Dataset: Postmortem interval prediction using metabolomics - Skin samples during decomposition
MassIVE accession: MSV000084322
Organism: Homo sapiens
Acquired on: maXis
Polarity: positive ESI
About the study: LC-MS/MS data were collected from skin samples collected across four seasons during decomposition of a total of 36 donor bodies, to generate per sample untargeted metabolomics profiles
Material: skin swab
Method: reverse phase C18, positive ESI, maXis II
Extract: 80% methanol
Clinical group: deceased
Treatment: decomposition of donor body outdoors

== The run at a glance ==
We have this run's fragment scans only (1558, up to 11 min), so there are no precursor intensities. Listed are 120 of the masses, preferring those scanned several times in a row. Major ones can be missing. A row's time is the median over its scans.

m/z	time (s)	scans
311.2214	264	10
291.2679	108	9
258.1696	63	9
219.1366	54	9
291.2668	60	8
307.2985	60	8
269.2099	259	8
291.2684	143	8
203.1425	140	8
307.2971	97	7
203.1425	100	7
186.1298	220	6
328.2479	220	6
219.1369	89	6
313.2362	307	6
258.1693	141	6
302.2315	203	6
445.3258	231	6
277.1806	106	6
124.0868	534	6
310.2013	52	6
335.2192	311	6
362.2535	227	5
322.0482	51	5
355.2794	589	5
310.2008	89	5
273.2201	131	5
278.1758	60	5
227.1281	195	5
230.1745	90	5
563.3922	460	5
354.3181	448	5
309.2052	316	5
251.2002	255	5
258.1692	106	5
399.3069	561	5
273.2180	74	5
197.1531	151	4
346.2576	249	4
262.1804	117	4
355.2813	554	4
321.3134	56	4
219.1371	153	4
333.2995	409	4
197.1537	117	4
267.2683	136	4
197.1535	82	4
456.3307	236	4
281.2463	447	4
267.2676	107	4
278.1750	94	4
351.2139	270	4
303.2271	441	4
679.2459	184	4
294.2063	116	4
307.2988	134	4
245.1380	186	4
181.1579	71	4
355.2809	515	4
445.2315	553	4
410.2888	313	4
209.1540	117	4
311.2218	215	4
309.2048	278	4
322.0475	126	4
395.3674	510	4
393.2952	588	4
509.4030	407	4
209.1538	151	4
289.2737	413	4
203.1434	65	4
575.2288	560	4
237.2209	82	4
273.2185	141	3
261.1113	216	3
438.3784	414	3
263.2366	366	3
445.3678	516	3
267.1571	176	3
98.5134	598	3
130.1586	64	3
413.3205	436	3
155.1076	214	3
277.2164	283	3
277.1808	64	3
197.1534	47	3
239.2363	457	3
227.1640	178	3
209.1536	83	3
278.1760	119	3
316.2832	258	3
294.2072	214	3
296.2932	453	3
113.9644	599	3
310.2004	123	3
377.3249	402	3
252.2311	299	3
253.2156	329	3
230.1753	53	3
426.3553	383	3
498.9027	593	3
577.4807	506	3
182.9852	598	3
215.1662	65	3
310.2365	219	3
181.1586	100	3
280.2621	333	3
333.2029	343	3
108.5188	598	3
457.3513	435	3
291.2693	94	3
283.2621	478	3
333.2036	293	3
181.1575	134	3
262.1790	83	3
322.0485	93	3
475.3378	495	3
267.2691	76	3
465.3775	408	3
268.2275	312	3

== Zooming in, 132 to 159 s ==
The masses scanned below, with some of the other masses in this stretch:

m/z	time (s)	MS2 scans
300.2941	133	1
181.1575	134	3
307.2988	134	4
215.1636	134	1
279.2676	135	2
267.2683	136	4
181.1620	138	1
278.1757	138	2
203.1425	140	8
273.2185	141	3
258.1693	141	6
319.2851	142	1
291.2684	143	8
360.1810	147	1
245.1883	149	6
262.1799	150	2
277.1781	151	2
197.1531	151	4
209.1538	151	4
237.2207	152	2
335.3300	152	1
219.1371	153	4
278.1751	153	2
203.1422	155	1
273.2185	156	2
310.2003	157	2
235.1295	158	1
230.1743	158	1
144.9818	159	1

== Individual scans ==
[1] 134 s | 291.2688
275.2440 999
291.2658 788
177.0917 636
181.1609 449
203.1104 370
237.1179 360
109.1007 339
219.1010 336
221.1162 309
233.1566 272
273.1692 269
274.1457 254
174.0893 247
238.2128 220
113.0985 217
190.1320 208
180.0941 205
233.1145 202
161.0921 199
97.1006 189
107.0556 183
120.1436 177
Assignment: By mass alone: 97.1006 C7H13+. No formula scored well. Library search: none.

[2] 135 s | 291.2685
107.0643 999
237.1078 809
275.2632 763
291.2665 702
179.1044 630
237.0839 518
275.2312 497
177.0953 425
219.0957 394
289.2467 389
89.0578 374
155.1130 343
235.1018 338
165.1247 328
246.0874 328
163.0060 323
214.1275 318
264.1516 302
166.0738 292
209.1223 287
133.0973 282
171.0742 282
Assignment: No formula scored well. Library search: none.

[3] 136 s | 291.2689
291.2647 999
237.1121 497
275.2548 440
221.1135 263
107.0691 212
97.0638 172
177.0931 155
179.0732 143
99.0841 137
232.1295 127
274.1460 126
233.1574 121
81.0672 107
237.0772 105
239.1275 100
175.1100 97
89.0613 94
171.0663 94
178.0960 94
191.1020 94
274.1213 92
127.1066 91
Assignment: By mass alone: 89.0613 C4H9O2+. No formula scored well. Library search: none.

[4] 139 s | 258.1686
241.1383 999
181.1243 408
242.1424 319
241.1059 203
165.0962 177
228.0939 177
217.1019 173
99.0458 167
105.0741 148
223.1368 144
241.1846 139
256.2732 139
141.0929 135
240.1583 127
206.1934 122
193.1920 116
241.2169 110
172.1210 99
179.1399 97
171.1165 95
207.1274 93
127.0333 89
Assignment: Mass differences fit H2O to 240.1583. Ion formula probably C13H24NO4+. A better scan would help confirm this.

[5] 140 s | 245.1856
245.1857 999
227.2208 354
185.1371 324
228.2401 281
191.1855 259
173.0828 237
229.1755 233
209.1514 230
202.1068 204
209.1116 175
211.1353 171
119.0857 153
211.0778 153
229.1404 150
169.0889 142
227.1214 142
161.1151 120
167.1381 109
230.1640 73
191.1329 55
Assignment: Mass differences fit C6H6 to 167.1381. Ion formula probably C12H25N2O3+. A better scan would help confirm this. Much of the strong signal is not assigned to this ion.

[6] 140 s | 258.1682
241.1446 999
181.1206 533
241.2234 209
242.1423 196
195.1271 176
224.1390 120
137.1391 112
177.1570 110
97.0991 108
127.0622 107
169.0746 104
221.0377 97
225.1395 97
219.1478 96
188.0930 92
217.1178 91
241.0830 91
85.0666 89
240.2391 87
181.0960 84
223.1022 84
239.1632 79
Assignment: Mass differences fit NH3 to 241.1446. Ion formula probably C13H24NO4+. A better scan would help confirm this.

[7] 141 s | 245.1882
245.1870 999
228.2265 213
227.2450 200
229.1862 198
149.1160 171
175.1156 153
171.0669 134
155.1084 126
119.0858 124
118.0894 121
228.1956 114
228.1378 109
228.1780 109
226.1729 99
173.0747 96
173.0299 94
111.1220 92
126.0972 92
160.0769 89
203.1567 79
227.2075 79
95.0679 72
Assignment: Ion formula probably C12H25N2O3+. A better scan would help confirm this.

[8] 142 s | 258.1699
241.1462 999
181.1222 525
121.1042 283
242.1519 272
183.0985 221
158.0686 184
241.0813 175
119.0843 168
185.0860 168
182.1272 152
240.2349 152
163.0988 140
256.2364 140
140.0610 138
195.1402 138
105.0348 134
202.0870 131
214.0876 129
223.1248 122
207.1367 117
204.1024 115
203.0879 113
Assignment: Mass differences fit NH3 to 241.1462. Fragment formulas: 241.1462 C13H21O4+, 195.1402 C12H19O2+, 181.1222 C11H17O2+, 119.0843 C9H11+. Ion formula probably C13H24NO4+.

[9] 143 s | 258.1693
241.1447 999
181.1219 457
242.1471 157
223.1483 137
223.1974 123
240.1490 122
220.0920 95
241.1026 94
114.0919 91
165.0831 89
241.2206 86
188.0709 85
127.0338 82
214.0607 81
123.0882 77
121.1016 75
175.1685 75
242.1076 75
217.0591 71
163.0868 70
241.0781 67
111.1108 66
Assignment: Mass differences fit NH3 to 241.1447. Ion formula probably C13H24NO4+.

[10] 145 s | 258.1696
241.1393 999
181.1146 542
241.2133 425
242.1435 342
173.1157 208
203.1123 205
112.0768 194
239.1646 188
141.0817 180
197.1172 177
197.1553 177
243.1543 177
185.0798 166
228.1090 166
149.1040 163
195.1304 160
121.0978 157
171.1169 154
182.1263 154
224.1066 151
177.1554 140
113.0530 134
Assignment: Fragments: 173.1157 C9H17O3+, 112.0768 C6H10NO+. Ion formula probably C13H24NO4+. Much of the strong signal is not assigned to this ion.

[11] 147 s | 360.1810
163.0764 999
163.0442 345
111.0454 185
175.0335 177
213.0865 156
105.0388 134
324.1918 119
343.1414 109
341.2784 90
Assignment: Composition C20H26NO5+; not identified further. A better scan would help confirm this.

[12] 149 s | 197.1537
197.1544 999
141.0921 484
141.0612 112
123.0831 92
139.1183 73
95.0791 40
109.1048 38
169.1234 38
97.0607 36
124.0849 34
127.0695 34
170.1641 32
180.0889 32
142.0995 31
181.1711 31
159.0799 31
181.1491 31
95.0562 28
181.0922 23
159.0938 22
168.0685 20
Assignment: Mass differences fit C4H8 to 141.0921. Ion formula probably C12H21O2+. A better scan would help confirm this.

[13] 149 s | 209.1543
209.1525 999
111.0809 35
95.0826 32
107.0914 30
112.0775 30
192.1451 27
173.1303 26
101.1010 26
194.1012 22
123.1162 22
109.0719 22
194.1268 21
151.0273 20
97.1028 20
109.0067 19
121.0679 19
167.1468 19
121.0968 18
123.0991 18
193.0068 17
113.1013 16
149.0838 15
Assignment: Ion formula probably C13H21O2+. A better scan would help confirm this.

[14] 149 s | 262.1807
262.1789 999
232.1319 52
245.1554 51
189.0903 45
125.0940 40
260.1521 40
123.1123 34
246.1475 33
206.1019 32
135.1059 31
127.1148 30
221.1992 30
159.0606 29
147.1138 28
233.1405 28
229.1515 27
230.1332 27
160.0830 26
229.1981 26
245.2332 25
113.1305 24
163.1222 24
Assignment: Mass differences fit NH3 to 245.1554. Ion formula probably C16H24NO2+.

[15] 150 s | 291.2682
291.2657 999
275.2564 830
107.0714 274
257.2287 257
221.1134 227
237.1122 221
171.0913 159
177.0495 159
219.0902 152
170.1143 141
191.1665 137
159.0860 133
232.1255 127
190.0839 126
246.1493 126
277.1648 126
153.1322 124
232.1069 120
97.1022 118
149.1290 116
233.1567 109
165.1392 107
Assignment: By mass alone: 97.1022 C7H13+. No formula scored well. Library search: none.

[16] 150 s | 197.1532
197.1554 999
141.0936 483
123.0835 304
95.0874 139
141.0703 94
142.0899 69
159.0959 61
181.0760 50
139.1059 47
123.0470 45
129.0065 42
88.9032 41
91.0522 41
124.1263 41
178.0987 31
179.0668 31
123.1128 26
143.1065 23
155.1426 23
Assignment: Ion formula probably C12H21O2+. A better scan would help confirm this.

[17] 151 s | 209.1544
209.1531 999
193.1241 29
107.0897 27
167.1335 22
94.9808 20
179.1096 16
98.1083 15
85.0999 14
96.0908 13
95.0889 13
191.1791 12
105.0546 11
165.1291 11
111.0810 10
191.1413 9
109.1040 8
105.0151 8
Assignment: Ion formula probably C13H21O2+. A better scan would help confirm this.

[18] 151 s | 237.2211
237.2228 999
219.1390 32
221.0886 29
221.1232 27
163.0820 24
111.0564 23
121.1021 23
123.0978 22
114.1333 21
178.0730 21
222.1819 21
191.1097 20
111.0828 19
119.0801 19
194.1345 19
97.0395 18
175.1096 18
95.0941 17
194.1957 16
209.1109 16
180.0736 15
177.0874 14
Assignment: By mass alone: 121.1021 C9H13+. No formula scored well. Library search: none.

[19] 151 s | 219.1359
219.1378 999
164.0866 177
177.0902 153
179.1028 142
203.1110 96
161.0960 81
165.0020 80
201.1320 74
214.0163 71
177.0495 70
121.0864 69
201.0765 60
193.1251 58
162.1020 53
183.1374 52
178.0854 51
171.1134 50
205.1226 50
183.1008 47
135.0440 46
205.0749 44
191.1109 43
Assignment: Mass differences fit C3H6 to 177.0902. Ion formula probably C12H20NaO2+. This ion alone may not settle the call.

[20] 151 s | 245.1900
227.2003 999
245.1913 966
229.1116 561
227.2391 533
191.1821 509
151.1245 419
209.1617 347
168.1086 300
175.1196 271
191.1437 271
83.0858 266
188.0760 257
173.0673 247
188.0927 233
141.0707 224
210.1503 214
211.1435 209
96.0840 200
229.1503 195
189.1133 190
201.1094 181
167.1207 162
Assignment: By mass alone: 83.0858 C6H11+. No formula scored well. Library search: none.

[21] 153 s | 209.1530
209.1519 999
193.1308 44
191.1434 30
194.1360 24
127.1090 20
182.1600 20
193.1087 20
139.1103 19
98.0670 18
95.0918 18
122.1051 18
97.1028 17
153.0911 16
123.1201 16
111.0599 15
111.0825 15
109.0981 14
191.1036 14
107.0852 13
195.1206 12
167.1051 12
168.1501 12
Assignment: Mass differences fit H2O to 191.1434, C3H6 to 167.1051, C4H8 to 153.0911. Peaks explained: 191.1434 C13H19O+, 153.0911 C9H13O2+, 139.1103 C9H15O+, 97.1028 C7H13+. Ion formula probably C13H21O2+.

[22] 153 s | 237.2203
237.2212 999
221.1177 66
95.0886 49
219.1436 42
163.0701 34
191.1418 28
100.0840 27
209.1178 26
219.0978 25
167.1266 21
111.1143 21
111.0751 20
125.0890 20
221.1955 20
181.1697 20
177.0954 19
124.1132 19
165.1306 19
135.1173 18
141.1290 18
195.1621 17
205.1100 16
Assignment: By mass alone: 141.1290 C9H17O+, 135.1173 C10H15+. No formula scored well. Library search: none.

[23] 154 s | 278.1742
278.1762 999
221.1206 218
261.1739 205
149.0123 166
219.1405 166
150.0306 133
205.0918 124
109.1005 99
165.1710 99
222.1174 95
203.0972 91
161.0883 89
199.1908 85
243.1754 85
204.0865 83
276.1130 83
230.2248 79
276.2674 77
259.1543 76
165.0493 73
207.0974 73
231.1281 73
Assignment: Ranked ion formulas (unconfirmed): C16H24NO3+ 0.30. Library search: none.

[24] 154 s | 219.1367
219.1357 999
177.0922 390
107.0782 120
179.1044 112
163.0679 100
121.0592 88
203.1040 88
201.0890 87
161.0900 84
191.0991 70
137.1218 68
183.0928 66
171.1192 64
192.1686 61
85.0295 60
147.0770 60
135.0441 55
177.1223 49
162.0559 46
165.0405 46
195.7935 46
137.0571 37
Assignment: Ion formula probably C12H20NaO2+. This ion alone may not settle the call.

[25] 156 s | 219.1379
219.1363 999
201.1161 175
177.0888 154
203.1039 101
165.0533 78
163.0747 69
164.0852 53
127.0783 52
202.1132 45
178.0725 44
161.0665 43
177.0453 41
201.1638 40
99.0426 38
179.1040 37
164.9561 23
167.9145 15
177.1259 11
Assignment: Mass differences fit C4H8 to 163.0747. Ion formula probably C14H19O2+. The call may need more than this one scan.

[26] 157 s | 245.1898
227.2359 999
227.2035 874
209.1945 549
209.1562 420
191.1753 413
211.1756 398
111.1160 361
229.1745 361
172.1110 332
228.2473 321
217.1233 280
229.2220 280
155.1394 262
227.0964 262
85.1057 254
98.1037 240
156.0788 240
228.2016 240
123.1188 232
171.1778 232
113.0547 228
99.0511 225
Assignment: By mass alone: 111.1160 C8H15+. No formula scored well. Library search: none.

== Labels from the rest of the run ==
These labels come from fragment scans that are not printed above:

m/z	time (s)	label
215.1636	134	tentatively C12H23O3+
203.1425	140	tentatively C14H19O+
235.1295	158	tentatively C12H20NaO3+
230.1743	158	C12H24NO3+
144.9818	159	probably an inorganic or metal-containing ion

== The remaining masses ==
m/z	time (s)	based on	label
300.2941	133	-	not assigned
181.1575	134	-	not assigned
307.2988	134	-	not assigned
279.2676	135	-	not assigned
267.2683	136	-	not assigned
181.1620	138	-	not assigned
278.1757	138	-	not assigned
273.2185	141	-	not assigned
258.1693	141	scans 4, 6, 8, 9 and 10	tentatively C13H24NO4+
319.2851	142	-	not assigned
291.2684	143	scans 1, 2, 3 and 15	not assigned
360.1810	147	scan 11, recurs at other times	probably C20H26NO5+ (perhaps background, or a peak's tail)
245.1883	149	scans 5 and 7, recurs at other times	tentatively C12H25N2O3+ (the spectrum may be mixed) (perhaps background, or a peak's tail)
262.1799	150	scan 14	tentatively C16H24NO2+
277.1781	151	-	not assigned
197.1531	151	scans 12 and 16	tentatively C12H21O2+
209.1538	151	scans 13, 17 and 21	tentatively C13H21O2+
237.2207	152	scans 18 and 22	not assigned
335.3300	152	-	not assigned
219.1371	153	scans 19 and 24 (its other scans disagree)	tentatively C12H20NaO2+
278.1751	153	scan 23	not assigned
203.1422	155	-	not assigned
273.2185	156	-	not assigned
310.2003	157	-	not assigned